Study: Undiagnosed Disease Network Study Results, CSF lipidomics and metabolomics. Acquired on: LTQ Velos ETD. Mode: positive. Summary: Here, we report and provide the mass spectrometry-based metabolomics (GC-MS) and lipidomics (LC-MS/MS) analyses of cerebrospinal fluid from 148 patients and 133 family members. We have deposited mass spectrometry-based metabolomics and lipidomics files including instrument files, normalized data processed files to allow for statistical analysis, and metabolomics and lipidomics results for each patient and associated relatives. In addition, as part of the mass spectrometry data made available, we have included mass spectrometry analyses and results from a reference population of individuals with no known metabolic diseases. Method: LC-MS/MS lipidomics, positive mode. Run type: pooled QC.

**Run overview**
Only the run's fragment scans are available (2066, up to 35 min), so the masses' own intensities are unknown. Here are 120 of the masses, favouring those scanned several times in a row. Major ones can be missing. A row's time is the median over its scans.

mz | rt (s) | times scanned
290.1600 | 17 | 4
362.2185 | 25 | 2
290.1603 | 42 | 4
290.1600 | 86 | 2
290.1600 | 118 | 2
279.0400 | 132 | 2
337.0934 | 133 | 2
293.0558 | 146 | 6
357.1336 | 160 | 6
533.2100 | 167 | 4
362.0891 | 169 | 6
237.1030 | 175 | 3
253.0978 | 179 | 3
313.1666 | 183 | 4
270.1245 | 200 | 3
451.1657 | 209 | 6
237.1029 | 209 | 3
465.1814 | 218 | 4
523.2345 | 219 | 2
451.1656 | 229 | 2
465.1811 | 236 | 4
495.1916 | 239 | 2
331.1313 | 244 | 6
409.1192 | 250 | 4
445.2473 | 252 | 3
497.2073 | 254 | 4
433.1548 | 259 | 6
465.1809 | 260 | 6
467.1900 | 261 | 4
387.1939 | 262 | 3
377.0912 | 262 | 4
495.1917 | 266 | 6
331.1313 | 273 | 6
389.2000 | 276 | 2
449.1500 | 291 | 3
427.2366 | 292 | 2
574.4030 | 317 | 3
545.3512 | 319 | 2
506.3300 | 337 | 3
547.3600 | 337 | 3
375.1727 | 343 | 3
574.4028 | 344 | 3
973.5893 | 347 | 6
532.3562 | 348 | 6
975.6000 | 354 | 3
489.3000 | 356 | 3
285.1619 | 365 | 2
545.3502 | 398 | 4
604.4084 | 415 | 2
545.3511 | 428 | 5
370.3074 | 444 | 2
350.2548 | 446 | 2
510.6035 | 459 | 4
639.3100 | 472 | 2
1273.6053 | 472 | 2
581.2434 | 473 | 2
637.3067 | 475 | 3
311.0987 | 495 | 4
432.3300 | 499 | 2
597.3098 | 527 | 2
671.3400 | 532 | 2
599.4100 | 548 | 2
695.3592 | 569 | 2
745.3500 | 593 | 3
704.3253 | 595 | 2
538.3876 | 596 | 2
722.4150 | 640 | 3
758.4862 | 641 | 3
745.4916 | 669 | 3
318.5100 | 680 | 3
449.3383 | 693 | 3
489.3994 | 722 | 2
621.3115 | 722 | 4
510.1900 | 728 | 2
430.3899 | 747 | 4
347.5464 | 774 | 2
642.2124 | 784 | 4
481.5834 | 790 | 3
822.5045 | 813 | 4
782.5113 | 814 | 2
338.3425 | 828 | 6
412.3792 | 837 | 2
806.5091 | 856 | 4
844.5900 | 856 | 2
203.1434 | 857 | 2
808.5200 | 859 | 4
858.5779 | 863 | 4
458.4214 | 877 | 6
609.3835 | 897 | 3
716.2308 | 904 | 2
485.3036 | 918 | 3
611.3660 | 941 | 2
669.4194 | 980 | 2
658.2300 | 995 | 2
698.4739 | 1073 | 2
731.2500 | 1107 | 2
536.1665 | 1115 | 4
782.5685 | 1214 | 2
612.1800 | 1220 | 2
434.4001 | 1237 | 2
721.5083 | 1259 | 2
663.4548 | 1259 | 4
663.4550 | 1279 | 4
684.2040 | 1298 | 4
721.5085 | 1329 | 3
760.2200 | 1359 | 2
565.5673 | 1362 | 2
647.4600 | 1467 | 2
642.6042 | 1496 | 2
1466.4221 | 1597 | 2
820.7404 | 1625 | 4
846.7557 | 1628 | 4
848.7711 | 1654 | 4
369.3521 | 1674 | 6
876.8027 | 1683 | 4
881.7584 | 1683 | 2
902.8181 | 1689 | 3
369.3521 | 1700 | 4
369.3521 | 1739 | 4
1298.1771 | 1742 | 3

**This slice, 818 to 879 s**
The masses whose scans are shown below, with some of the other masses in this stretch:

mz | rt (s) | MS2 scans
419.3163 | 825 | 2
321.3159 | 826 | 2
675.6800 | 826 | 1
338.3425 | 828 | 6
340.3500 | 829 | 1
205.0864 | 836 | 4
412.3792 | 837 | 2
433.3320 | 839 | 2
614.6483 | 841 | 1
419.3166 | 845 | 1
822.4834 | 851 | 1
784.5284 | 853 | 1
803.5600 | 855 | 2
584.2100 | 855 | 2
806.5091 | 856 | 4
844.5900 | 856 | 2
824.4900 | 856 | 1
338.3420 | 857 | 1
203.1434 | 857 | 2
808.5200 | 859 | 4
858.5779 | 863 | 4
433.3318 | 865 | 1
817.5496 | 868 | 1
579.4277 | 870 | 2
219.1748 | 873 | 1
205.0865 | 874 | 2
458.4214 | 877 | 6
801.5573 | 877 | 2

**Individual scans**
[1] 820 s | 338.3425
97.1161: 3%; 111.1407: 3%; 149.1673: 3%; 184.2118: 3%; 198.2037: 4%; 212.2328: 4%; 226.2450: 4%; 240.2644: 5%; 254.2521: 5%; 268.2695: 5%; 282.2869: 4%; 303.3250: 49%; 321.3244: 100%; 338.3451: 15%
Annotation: Best ion formula, uncertain: C22H44NO+. A better scan would help confirm this. Some main peaks are unassigned, so the spectrum may be mixed.

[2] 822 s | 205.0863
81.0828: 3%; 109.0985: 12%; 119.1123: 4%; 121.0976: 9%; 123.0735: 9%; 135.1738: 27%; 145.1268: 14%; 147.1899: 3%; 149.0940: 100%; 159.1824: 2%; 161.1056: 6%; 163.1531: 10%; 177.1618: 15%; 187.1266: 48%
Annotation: Composition C12H13O3+; not identified further. A better scan would help confirm this. Some main peaks are unassigned, so the spectrum may be mixed.

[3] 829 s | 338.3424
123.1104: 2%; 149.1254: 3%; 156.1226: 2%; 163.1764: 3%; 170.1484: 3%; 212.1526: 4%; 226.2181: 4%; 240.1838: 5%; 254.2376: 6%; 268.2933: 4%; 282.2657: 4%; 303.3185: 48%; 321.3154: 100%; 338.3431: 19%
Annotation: Best ion formula, uncertain: C22H44NO+.
Peaks: m/z 338.3431 C22H44NO+ precursor; m/z 321.3154 C22H41O+ loss of NH3; m/z 226.2181 C14H28NO+

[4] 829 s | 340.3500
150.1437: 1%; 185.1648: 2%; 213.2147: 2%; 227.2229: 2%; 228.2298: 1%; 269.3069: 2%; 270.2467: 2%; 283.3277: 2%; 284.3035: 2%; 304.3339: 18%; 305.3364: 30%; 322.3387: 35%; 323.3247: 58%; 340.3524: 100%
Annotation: Losses from the precursor: NH3 to 323.3247, H2O to 322.3387.

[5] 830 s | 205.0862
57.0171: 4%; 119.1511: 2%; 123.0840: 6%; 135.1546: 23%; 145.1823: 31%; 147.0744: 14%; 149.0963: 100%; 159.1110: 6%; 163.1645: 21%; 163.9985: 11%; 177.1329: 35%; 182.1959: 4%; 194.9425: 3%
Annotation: Best ion formula, uncertain: C12H13O3+. Some main peaks are unassigned, so the spectrum may be mixed.

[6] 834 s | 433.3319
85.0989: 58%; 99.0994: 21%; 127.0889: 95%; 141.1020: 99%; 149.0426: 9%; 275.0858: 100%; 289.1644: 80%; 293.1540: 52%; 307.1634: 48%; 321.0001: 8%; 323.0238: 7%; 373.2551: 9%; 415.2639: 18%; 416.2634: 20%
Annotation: Best ion formula, uncertain: C27H45O4+. A better scan would help confirm this. Some main peaks are unassigned, so the spectrum may be mixed.

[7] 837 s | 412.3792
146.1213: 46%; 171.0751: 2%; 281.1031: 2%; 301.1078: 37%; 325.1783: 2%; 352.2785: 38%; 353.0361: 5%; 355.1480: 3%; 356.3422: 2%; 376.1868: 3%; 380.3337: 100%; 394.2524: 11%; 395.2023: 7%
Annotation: Composition C25H50NO3+; not identified further. A better scan would help confirm this. Some main peaks are unassigned, so the spectrum may be mixed.

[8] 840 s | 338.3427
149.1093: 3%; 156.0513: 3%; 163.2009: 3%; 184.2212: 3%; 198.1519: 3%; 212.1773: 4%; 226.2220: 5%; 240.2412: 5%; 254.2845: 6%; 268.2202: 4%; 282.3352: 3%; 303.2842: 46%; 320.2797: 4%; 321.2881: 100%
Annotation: Composition C22H44NO+; not identified further. A better scan would help confirm this. Some main peaks are unassigned, so the spectrum may be mixed.

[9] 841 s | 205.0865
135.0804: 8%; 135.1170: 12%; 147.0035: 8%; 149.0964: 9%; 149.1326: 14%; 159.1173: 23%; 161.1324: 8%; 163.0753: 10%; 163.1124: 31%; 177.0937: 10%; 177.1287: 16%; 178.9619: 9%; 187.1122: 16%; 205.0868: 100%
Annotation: Composition C12H13O3+; not identified further. A better scan would help confirm this.

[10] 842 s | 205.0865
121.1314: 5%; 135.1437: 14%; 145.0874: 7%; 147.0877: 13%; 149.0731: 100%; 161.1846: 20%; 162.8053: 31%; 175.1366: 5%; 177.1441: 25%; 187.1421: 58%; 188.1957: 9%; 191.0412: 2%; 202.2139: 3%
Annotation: Best ion formula, uncertain: C12H13O3+. A better scan would help confirm this. Some main peaks are unassigned, so the spectrum may be mixed.

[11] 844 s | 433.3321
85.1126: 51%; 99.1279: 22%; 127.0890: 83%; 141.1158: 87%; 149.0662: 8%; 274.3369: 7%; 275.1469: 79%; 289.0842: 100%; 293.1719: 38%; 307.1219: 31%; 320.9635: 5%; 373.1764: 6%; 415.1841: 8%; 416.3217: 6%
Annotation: Composition C27H45O4+; not identified further. A better scan would help confirm this. Some main peaks are unassigned, so the spectrum may be mixed.

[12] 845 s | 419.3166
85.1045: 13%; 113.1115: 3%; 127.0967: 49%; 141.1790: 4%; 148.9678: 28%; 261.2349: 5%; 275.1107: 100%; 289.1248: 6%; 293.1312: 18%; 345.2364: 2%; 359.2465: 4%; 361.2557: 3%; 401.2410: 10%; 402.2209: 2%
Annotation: Best ion formula, uncertain: C26H43O4+. A better scan would help confirm this. Some main peaks are unassigned, so the spectrum may be mixed.

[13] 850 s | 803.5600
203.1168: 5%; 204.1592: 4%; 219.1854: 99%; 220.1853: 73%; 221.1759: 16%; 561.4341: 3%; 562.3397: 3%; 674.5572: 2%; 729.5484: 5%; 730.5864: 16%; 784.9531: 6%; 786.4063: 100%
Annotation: Best ion formula, uncertain: C48H73N4O6+. The selected precursor is its M+2 isotope peak.

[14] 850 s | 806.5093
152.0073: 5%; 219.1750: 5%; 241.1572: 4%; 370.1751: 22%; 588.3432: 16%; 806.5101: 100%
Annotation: [M+Na]+ of C48H69N3O6; a weak lead is CC(C)Cc1cc(Cn2c(=O)n(Cc3cc(CC(C)C)c(O)c(C(C)(C)C)c3)c(=O)n(Cc3cc(CC(C)C)c(O)c(C(C)(C)C)c3)c2=O)cc(C(C)(C)C)c1O or something close to it. Class: Benzene and substituted derivatives.
Peaks: m/z 806.5101 C48H69N3NaO6+ precursor; m/z 370.1751 C18H25N3NaO4+; m/z 241.1572 C15H22NaO+; m/z 219.1750 C15H23O+; m/z 152.0073 C3H3N3NaO3+

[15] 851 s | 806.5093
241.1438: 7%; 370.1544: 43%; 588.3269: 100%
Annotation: Best ion formula, uncertain: C48H69N3NaO6+. A better scan would help confirm this.

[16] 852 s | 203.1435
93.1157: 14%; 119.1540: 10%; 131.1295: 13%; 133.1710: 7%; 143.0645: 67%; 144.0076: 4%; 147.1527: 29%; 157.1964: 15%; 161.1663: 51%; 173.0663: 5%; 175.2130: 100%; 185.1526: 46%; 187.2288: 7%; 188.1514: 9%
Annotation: Best ion formula, uncertain: C14H19O+. A better scan would help confirm this.

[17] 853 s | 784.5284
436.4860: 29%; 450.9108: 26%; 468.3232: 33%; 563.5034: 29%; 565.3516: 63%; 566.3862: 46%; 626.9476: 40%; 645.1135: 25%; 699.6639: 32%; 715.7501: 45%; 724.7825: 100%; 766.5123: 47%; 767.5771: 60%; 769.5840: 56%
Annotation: Comes out with scan 14, and the two masses fit one molecule, C48H69N3O6, as [M+Na]+ there and [M+H]+ here. So this ion is probably C48H70N3O6+.

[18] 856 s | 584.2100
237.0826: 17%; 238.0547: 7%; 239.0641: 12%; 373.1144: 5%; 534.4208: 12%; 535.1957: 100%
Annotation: Ranked ion formulas (unconfirmed): C23H39NO14P+ 0.18.

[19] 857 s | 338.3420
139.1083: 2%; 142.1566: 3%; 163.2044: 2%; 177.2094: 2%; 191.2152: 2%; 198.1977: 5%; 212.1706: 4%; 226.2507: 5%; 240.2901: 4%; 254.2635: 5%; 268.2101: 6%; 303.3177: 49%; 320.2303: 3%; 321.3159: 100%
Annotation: Composition C22H44NO+; not identified further.
Peaks: m/z 321.3159 C22H41O+ loss of NH3

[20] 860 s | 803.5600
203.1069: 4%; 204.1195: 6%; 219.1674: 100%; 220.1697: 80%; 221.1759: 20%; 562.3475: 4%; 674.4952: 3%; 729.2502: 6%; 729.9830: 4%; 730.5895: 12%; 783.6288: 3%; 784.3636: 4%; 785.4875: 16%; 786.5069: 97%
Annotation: Best ion formula, uncertain: C48H73N4O6+. The selected precursor is its M+2 isotope peak.

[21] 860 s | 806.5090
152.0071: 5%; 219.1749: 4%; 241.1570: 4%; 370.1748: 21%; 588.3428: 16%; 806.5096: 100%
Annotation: [M+Na]+ of C48H69N3O6; a weak lead is CC(C)Cc1cc(Cn2c(=O)n(Cc3cc(CC(C)C)c(O)c(C(C)(C)C)c3)c(=O)n(Cc3cc(CC(C)C)c(O)c(C(C)(C)C)c3)c2=O)cc(C(C)(C)C)c1O or something close to it. Class: Benzene and substituted derivatives.
Peaks: m/z 806.5096 C48H69N3NaO6+ precursor; m/z 370.1748 C18H25N3NaO4+; m/z 241.1570 C15H22NaO+; m/z 219.1749 C15H23O+; m/z 152.0071 C3H3N3NaO3+

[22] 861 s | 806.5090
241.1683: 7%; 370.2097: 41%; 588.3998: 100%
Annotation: Ion C48H69N3NaO6+, likely [M+Na]+ of C48H69N3O6; structure open. Class: Benzene and substituted derivatives. A better scan would help confirm this.
Peaks: m/z 588.3998 C31H55N3NaO6+; m/z 241.1683 C14H22N2Na+

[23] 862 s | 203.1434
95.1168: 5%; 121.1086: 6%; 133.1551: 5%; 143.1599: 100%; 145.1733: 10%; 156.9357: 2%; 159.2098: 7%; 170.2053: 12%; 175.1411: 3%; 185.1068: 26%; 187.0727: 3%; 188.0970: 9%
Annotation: Best ion formula, uncertain: C14H19O+. A better scan would help confirm this.

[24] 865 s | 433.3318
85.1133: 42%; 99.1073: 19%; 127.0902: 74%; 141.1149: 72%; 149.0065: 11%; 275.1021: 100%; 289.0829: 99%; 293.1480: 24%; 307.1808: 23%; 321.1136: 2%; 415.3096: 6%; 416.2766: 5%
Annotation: Best ion formula, uncertain: C27H45O4+. A better scan would help confirm this. Some main peaks are unassigned, so the spectrum may be mixed.

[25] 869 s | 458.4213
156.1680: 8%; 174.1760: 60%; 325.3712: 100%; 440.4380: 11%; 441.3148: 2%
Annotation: Ion C27H56NO4+, likely [M+H]+ of C27H55NO4; structure open. A better scan would help confirm this.

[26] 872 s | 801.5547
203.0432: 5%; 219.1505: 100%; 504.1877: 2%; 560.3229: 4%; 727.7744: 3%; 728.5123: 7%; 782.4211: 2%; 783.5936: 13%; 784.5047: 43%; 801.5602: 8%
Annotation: [M+NH4]+ of C48H69N3O6; best candidate, uncertain: Irganox 3114, CC(C)(C)c1cc(Cn2c(=O)n(Cc3cc(C(C)(C)C)c(O)c(C(C)(C)C)c3)c(=O)n(Cc3cc(C(C)(C)C)c(O)c(C(C)(C)C)c3)c2=O)cc(C(C)(C)C)c1O. A better scan would help confirm this.
Possible structures for C48H69N3O6 [M+NH4]+ (probability): 52% Irganox 3114, CC(C)(C)c1cc(Cn2c(=O)n(Cc3cc(C(C)(C)C)c(O)c(C(C)(C)C)c3)c(=O)n(Cc3cc(C(C)(C)C)c(O)c(C(C)(C)C)c3)c2=O)cc(C(C)(C)C)c1O; 48% not listed
Peaks: m/z 801.5602 C48H73N4O6+ precursor; m/z 219.1505 C13H19N2O+

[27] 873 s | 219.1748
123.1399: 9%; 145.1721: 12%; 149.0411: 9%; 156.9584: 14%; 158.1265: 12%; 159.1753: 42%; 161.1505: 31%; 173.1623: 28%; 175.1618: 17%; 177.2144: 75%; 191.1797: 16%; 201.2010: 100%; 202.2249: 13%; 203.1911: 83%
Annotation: Best ion formula, uncertain: C15H23O+. A better scan would help confirm this.

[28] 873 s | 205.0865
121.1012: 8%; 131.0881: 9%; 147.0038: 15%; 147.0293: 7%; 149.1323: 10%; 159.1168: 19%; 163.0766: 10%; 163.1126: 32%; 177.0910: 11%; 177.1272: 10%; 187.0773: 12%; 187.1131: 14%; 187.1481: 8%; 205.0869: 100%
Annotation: Best ion formula, uncertain: C12H13O3+. A better scan would help confirm this.

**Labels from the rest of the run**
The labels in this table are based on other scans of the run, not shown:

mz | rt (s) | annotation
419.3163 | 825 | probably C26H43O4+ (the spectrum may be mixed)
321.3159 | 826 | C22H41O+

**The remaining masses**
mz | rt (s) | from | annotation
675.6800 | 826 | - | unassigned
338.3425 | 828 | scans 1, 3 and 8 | tentatively C22H44NO+ (the spectrum may be mixed)
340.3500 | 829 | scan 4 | unassigned
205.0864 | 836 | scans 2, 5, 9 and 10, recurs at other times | probably C12H13O3+ (the spectrum may be mixed) (perhaps background, or a peak's tail)
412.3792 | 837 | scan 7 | probably C25H50NO3+ (the spectrum may be mixed)
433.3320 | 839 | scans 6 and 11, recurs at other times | tentatively C27H45O4+ (the spectrum may be mixed) (perhaps background, or a peak's tail)
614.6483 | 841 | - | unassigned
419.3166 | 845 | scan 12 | tentatively C26H43O4+ (the spectrum may be mixed)
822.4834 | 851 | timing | probably [M+K]+ of the molecule that gives 806.5091 (C48H69N3O6), usually a lab contaminant
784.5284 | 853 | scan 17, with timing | probably [M+H]+ of the molecule that gives 806.5091 (C48H69N3O6), usually a lab contaminant
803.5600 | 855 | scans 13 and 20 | perhaps an isotope peak of C48H73N4O6+
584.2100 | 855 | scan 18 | unassigned
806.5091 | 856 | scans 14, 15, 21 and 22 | tentatively CC(C)Cc1cc(Cn2c(=O)n(Cc3cc(CC(C)C)c(O)c(C(C)(C)C)c3)c(=O)n(Cc3cc(CC(C)C)c(O)c(C(C)(C)C)c3)c2=O)cc(C(C)(C)C)c1O or an isomer, C48H69N3O6 [M+Na]+, usually a lab contaminant
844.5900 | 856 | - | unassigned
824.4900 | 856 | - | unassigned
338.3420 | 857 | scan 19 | C22H44NO+
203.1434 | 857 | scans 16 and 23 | tentatively C14H19O+
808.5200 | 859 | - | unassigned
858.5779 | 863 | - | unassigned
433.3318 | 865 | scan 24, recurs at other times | tentatively C27H45O4+ (the spectrum may be mixed) (perhaps background, or a peak's tail)
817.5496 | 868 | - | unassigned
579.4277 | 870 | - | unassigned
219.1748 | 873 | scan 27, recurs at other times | tentatively C15H23O+ (perhaps background, or a peak's tail)
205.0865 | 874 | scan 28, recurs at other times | tentatively C12H13O3+ (perhaps background, or a peak's tail)
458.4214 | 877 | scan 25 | probably C27H55NO4 [M+H]+
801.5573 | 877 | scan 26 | tentatively Irganox 3114, C48H69N3O6 [M+NH4]+, usually a lab contaminant

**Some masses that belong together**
- At 856 s, 3 masses probably come from one molecule, tentatively CC(C)Cc1cc(Cn2c(=O)n(Cc3cc(CC(C)C)c(O)c(C(C)(C)C)c3)c(=O)n(Cc3cc(CC(C)C)c(O)c(C(C)(C)C)c3)c2=O)cc(C(C)(C)C)c1O or an isomer (C48H69N3O6), usually a lab contaminant: 806.5091 [M+Na]+, 784.5284 [M+H]+ and 822.4834 [M+K]+.